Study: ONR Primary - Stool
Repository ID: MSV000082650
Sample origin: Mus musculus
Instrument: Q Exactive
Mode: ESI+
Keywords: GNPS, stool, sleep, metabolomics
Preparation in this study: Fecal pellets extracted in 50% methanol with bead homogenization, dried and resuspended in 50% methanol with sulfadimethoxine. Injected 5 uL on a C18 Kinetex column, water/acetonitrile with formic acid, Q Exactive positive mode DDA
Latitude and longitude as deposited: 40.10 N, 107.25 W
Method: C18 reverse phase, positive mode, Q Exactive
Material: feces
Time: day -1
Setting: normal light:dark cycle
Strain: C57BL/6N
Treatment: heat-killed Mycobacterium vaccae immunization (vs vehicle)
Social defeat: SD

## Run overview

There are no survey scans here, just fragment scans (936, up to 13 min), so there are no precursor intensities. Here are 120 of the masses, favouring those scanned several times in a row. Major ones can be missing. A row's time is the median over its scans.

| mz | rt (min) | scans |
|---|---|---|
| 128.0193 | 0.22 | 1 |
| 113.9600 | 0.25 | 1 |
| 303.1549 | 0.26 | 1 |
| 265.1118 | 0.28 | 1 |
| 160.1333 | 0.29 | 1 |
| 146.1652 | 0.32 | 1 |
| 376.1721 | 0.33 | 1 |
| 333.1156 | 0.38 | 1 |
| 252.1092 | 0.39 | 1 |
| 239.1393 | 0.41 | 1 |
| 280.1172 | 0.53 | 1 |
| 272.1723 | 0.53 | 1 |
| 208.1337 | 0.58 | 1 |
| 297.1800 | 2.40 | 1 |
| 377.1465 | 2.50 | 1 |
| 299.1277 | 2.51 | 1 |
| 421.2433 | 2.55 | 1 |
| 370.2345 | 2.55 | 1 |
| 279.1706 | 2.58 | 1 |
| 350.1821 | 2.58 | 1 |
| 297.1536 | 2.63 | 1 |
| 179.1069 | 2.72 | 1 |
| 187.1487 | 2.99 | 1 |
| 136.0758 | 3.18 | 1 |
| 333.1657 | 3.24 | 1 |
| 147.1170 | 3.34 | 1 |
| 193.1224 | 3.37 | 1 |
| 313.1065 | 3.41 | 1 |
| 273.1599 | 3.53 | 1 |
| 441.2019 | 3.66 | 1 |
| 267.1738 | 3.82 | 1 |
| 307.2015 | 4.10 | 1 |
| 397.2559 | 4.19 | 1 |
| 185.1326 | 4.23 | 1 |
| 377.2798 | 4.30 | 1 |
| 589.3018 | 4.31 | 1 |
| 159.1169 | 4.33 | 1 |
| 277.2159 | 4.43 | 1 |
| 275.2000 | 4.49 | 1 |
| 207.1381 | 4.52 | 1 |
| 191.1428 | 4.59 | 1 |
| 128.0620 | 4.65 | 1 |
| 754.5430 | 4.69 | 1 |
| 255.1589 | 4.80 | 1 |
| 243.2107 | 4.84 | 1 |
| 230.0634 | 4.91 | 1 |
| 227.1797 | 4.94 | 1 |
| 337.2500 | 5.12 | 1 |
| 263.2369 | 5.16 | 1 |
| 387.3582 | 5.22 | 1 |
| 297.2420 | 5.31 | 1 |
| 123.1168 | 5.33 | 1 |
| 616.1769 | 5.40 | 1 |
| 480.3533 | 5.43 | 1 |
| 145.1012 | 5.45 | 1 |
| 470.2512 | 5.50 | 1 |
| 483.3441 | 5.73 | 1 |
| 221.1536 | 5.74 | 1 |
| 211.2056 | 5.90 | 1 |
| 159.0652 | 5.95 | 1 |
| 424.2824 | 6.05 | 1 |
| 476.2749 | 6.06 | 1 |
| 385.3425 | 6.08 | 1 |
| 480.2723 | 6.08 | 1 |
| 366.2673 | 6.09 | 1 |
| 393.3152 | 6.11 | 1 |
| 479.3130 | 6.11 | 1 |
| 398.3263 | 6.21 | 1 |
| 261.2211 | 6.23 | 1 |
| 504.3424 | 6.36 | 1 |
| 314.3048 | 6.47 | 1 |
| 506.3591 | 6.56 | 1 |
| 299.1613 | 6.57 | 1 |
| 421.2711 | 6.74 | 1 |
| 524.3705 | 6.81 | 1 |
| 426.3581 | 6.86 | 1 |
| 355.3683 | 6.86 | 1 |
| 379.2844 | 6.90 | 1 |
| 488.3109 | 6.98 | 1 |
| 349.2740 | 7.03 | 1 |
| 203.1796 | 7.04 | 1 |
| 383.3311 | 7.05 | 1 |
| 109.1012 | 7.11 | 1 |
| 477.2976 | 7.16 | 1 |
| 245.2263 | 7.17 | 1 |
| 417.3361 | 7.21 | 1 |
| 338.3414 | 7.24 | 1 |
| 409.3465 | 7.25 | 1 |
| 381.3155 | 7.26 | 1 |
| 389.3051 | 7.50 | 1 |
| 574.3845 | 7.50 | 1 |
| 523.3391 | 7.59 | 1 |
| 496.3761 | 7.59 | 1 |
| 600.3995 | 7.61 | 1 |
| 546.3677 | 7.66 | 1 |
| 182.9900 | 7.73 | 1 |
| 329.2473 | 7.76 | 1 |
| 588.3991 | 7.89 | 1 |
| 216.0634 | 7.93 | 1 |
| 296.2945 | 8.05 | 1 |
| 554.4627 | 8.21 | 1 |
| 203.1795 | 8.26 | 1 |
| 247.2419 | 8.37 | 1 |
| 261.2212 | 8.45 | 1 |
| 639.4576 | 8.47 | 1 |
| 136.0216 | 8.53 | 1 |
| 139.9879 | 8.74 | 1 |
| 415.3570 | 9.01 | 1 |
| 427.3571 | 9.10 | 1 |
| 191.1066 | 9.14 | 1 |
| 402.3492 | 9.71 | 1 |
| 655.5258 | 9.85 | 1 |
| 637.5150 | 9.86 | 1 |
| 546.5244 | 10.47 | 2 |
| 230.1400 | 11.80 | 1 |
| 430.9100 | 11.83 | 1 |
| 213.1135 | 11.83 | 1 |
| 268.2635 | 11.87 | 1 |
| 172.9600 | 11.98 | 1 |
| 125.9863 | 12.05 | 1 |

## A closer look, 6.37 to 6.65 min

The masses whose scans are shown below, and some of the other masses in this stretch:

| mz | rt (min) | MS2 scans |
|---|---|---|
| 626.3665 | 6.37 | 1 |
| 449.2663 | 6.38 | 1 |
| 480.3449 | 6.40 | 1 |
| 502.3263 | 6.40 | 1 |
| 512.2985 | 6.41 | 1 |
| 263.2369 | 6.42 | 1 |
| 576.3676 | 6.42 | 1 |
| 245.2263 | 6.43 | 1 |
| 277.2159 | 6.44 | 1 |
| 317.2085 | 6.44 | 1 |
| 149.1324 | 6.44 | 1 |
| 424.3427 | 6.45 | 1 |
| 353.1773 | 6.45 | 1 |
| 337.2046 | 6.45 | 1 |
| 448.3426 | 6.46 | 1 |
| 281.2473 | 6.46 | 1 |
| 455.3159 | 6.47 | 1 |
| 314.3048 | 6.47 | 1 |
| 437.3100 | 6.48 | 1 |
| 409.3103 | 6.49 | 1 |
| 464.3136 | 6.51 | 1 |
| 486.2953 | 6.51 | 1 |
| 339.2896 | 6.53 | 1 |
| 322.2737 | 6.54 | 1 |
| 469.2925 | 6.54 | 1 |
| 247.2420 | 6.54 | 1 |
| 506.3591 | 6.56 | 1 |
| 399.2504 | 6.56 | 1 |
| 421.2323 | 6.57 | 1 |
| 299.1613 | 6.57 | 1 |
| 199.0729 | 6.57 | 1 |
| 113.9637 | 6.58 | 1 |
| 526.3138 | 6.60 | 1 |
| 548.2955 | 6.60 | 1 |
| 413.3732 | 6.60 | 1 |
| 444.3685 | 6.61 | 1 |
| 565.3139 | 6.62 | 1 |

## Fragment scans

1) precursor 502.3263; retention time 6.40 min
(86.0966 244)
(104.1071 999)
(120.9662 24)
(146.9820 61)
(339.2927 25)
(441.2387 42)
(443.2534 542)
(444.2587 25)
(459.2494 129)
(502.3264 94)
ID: Likely formula C24H50NO6P ([M+Na]+, ion C24H50NNaO6P+). Likely class: Glycerophospholipids.
Fragment ions:
m/z 502.3264 precursor
m/z 443.2534 C21H41NaO6P+ (loss of C3H9N)
m/z 146.9820 C2H5NaO4P+
m/z 104.1071 C5H14NO+
m/z 86.0966 C5H12N+

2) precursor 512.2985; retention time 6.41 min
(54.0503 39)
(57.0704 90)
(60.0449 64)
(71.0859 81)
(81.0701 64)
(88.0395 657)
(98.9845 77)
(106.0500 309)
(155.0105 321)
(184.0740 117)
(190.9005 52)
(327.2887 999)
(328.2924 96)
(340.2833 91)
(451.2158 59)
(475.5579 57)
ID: Tentatively the lipid LPS 17:0 (C23H46NO9P, [M+H]+).
Fragment ions:
m/z 327.2887 C20H39O3+ (loss of C3H8NO6P)
m/z 184.0740 C5H15NO4P+
m/z 155.0105 C3H8O5P+
m/z 106.0500 C3H8NO3+
m/z 98.9845 H4O4P+
m/z 88.0395 C3H6NO2+
m/z 81.0701 C6H9+
m/z 71.0859 C5H11+
m/z 60.0449 C2H6NO+
m/z 57.0704 C4H9+

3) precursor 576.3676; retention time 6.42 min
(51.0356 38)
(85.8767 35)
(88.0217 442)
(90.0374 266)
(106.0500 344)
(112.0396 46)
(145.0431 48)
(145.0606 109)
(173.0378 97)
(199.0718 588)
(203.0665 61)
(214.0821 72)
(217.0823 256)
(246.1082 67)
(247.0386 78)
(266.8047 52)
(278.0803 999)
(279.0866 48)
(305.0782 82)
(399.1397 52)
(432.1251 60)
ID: By mass alone: 145.0606 C5H9N2O3+, 106.0500 C3H8NO3+.

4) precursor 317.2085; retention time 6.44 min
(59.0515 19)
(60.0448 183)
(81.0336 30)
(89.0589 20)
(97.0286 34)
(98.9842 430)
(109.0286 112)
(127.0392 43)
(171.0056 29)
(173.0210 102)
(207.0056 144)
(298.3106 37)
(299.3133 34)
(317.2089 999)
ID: Likely formula C18H30O3 ([M+Na]+, ion C18H30NaO3+). Another ion of the same compound would help confirm this.
Fragment ions:
m/z 317.2089 precursor
m/z 127.0392 C6H7O3+ (loss of C12H23Na)
m/z 109.0286 C6H5O2+
m/z 97.0286 C5H5O2+
m/z 81.0336 C5H5O+

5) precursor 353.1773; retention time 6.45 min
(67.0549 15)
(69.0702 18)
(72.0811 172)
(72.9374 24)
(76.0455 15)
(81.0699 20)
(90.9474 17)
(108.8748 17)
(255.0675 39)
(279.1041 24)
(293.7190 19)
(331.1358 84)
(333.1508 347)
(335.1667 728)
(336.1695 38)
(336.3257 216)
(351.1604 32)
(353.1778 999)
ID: Likely formula C20H21FN4O ([M+H]+, ion C20H22FN4O+). A better scan would help confirm this.
Fragment ions:
m/z 353.1778 precursor
m/z 335.1667 C20H20FN4+ (loss of H2O)
m/z 255.0675 C13H8FN4O+ (loss of C7H14)
m/z 72.0811 C4H10N+

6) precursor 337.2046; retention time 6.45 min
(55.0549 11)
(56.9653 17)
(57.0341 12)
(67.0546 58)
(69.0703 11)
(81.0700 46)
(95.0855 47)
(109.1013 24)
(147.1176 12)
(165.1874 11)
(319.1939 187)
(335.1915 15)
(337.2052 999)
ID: Mass differences fit H2O to 319.1939. By mass alone: 147.1176 C11H15+, 109.1013 C8H13+, 95.0855 C7H11+, 81.0700 C6H9+, 69.0703 C5H9+, 67.0546 C5H7+, 57.0341 C3H5O+. Formula candidates: C16H33O5S+ 0.29.

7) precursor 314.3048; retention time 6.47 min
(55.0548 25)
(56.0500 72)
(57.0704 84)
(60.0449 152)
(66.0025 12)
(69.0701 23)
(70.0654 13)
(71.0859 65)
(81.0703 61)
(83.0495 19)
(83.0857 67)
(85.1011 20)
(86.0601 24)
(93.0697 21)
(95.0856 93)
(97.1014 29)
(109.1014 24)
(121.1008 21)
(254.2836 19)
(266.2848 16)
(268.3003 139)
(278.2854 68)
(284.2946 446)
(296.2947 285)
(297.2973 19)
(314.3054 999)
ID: The ion is C19H40NO2+.
Candidates for C19H39NO2 [M+H]+, with the chance of each:
2-amino-1-hydroxynonadecan-3-one, CCCCCCCCCCCCCCCCC(=O)C(N)CO 10%
other 90%
Fragment ions:
m/z 314.3054 precursor
m/z 296.2947 C19H38NO+ (loss of H2O)
m/z 284.2946 C18H38NO+ (loss of CH2O)
m/z 278.2854 C19H36N+ (loss of 2 H2O)
m/z 268.3003 C18H38N+ (loss of CH2O2)
m/z 254.2836 C17H36N+ (loss of C2H4O2)
m/z 121.1008 C9H13+
m/z 109.1014 C8H13+
m/z 97.1014 C7H13+
m/z 95.0856 C7H11+
m/z 93.0697 C7H9+
m/z 86.0601 C4H8NO+
m/z 85.1011 C6H13+
m/z 83.0857 C6H11+
m/z 83.0495 C5H7O+
m/z 81.0703 C6H9+
m/z 71.0859 C5H11+
m/z 69.0701 C5H9+
m/z 60.0449 C2H6NO+
m/z 57.0704 C4H9+
m/z 56.0500 C3H6N+
m/z 55.0548 C4H7+

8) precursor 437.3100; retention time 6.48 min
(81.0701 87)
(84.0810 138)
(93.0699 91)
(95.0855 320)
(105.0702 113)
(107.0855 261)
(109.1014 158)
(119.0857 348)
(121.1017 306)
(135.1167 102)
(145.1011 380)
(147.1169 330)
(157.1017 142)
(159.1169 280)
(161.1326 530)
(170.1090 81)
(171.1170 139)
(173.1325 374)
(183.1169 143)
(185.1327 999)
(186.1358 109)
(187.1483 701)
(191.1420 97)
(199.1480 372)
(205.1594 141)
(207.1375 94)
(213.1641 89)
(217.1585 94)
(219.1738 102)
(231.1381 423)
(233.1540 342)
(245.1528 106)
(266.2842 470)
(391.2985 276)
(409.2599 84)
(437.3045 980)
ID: By mass alone: 173.1325 C13H17+, 171.1170 C13H15+, 161.1326 C12H17+, 159.1169 C12H15+, 157.1017 C12H13+, 147.1169 C11H15+, 145.1011 C11H13+, 135.1167 C10H15+, 121.1017 C9H13+, 119.0857 C9H11+, 109.1014 C8H13+, 107.0855 C8H11+, 105.0702 C8H9+, 95.0855 C7H11+, 93.0699 C7H9+, 84.0810 C5H10N+, 81.0701 C6H9+.

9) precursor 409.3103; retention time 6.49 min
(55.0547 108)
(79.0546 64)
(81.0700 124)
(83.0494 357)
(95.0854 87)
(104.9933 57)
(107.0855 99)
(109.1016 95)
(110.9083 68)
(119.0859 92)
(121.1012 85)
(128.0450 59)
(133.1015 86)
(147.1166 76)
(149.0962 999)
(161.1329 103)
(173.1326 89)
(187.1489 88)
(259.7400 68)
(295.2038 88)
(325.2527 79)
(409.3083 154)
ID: Best ion formula, uncertain: C28H41O2+.
Fragment ions:
m/z 409.3083 precursor
m/z 325.2527 C23H33O+ (loss of C5H8O)
m/z 187.1489 C14H19+
m/z 173.1326 C13H17+
m/z 161.1329 C12H17+
m/z 149.0962 C10H13O+
m/z 147.1166 C11H15+
m/z 133.1015 C10H13+
m/z 121.1012 C9H13+
m/z 119.0859 C9H11+
m/z 109.1016 C8H13+
m/z 107.0855 C8H11+
m/z 95.0854 C7H11+
m/z 83.0494 C5H7O+
m/z 81.0700 C6H9+
m/z 79.0546 C6H7+
m/z 55.0547 C4H7+

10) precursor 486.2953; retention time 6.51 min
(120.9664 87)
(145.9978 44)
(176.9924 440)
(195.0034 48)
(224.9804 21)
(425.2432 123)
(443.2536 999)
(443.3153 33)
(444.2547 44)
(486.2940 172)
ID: Lipid LPE O-18:2 (C23H46NO6P, [M+Na]+); chains and positions are not fixed.
Fragment ions:
m/z 486.2940 precursor
m/z 443.2536 C21H41NaO6P+ (loss of C2H5N)
m/z 425.2432 C21H39NaO5P+ (loss of C2H7NO)
m/z 195.0034 C3H9NaO6P+
m/z 176.9924 C3H7NaO5P+
m/z 145.9978 C2H6NNaO3P+

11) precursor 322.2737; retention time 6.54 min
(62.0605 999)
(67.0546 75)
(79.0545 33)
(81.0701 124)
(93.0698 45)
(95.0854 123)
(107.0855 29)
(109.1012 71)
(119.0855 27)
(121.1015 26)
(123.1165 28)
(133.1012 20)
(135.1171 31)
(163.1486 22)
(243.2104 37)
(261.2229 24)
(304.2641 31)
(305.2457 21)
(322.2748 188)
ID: Tentatively the lipid NAE 18:3 (C20H35NO2, [M+H]+).
Fragment ions:
m/z 322.2748 precursor
m/z 109.1012 C8H13+
m/z 95.0854 C7H11+
m/z 93.0698 C7H9+
m/z 81.0701 C6H9+
m/z 67.0546 C5H7+
m/z 62.0605 C2H8NO+

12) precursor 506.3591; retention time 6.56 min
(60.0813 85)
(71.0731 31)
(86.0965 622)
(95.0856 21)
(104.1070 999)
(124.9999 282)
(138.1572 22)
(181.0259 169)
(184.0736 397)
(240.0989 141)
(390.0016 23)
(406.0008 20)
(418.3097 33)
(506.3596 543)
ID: Likely formula C26H52NO6P ([M+H]+, ion C26H53NO6P+).
Fragment ions:
m/z 506.3596 precursor
m/z 240.0989 C8H19NO5P+
m/z 184.0736 C5H15NO4P+
m/z 181.0259 C5H10O5P+
m/z 124.9999 C2H6O4P+
m/z 104.1070 C5H14NO+
m/z 86.0965 C5H12N+
m/z 60.0813 C3H10N+

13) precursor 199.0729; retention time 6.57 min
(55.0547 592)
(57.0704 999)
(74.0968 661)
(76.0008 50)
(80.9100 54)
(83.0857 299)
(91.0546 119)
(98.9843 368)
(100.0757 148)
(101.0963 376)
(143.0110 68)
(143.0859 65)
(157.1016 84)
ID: The ion is C11H12NaO2+. Another ion of the same compound would help confirm this.
Fragment ions:
m/z 143.0110 C7H4NaO2+ (loss of C4H8)
m/z 91.0546 C7H7+ (loss of C4H5NaO2)
m/z 57.0704 C4H9+ (loss of C7H3NaO2)
m/z 55.0547 C4H7+ (loss of C7H5NaO2)

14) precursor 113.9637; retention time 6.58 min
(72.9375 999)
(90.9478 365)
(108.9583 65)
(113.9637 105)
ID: Likely iron adduct ion: FeC2H4NO+.

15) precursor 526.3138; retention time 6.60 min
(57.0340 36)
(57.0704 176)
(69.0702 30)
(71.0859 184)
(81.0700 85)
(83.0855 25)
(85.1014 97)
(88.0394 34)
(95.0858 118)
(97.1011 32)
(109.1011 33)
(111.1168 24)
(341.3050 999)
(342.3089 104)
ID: The ion is C24H49NO9P+.
Fragment ions:
m/z 341.3050 C21H41O3+ (loss of C3H8NO6P)
m/z 95.0858 C7H11+
m/z 85.1014 C6H13+
m/z 81.0700 C6H9+
m/z 71.0859 C5H11+
m/z 57.0704 C4H9+

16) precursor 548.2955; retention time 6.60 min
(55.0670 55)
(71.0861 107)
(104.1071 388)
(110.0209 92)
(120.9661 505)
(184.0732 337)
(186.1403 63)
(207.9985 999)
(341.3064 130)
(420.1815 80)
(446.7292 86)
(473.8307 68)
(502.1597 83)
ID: Probably LPS 18:0, C24H48NO9P, as [M+Na]+.
Fragment ions:
m/z 341.3064 C21H41O3+
m/z 207.9985 C3H8NNaO6P+
m/z 110.0209 C3H5NNaO2+
m/z 104.1071 C5H14NO+
m/z 71.0861 C5H11+

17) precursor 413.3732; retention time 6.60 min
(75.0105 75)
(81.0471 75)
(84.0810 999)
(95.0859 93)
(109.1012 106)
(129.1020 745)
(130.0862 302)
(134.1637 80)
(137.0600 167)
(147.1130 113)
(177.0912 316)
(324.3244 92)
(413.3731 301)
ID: Level 3: C24H48N2O3 | [M+H]+ | Lys-C18:0 or isomer | CCCCCCCCCCCCCCCCCC(=O)NC(CCCCN)C(=O)O Chain isomers are possible.
Fragment ions:
m/z 413.3731 precursor
m/z 147.1130 C6H15N2O2+
m/z 130.0862 C6H12NO2+
m/z 129.1020 C6H13N2O+
m/z 109.1012 C8H13+
m/z 95.0859 C7H11+
m/z 84.0810 C5H10N+

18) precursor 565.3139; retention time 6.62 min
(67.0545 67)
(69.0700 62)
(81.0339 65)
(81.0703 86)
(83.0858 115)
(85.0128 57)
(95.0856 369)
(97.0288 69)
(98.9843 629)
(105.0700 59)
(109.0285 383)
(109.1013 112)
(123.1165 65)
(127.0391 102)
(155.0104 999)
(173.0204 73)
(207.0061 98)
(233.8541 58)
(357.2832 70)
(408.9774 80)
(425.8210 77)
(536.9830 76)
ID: Best ion formula, uncertain: C27H50O10P+.
Fragment ions:
m/z 207.0061 C6H8O6P+
m/z 173.0204 C3H10O6P+
m/z 155.0104 C3H8O5P+
m/z 127.0391 C6H7O3+
m/z 123.1165 C9H15+
m/z 109.1013 C8H13+
m/z 109.0285 C6H5O2+
m/z 105.0700 C8H9+
m/z 98.9843 H4O4P+
m/z 97.0288 C5H5O2+
m/z 95.0856 C7H11+
m/z 83.0858 C6H11+
m/z 81.0703 C6H9+
m/z 81.0339 C5H5O+
m/z 69.0700 C5H9+
m/z 67.0545 C5H7+

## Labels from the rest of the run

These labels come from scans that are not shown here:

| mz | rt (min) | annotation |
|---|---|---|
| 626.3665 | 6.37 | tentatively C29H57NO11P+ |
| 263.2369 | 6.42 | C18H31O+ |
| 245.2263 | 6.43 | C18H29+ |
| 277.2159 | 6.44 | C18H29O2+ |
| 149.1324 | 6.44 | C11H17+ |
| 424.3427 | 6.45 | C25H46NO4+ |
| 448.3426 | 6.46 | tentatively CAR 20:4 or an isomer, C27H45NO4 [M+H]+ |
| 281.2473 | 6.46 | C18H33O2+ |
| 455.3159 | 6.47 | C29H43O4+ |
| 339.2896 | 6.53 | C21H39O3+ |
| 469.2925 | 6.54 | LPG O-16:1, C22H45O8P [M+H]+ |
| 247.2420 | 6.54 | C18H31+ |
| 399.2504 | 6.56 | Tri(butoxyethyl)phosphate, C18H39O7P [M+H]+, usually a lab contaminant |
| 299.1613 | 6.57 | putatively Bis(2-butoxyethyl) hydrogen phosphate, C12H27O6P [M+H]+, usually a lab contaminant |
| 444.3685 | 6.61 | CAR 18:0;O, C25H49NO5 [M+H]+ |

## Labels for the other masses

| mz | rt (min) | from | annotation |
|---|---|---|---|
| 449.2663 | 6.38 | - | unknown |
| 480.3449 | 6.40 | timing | probably [M+H]+ of the molecule that gives 502.3263 (C24H50NO6P) |
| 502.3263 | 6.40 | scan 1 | probably C24H50NO6P [M+Na]+ |
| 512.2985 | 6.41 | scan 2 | tentatively LPS 17:0, C23H46NO9P [M+H]+ |
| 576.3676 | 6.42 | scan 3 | unknown |
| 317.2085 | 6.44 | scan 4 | probably C18H30O3 [M+Na]+ |
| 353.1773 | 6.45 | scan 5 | probably C20H21FN4O [M+H]+ |
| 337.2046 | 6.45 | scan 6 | unknown |
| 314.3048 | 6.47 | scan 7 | C19H40NO2+ |
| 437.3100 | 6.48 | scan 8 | unknown |
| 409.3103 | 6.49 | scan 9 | tentatively C28H41O2+ |
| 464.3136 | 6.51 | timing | probably [M+H]+ of the molecule that gives 486.2953 (LPE O-18:2) |
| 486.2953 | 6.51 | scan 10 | LPE O-18:2, C23H46NO6P [M+Na]+ |
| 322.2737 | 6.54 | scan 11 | tentatively NAE 18:3, C20H35NO2 [M+H]+ |
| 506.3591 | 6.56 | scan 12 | probably C26H52NO6P [M+H]+ |
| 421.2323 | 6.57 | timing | probably [M+Na]+ of the molecule that gives 399.2504 (Tri(butoxyethyl)phosphate), usually a lab contaminant |
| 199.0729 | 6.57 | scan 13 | probably C11H12NaO2+ |
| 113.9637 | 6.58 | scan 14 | probably an iron adduct ion |
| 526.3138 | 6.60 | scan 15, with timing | probably [M+H]+ of the molecule that gives 548.2955 (likely LPS 18:0) |
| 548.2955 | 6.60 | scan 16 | likely LPS 18:0, C24H48NO9P [M+Na]+ |
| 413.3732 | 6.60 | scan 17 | tentatively Lys-C18:0 or an isomer, C24H48N2O3 [M+H]+ |
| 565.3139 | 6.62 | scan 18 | tentatively C27H50O10P+ |

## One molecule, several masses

- At 6.40 min, 2 masses probably come from one molecule, C24H50NO6P: 502.3263 [M+Na]+ and 480.3449 [M+H]+.
- At 6.51 min, 2 masses probably come from one molecule, LPE O-18:2 (C23H46NO6P): 486.2953 [M+Na]+ and 464.3136 [M+H]+.
- At 6.56 min, 2 masses probably come from one molecule, Tri(butoxyethyl)phosphate (C18H39O7P), usually a lab contaminant: 399.2504 [M+H]+ and 421.2323 [M+Na]+.
- At 6.60 min, 2 masses probably come from one molecule, likely LPS 18:0 (C24H48NO9P): 548.2955 [M+Na]+ and 526.3138 [M+H]+.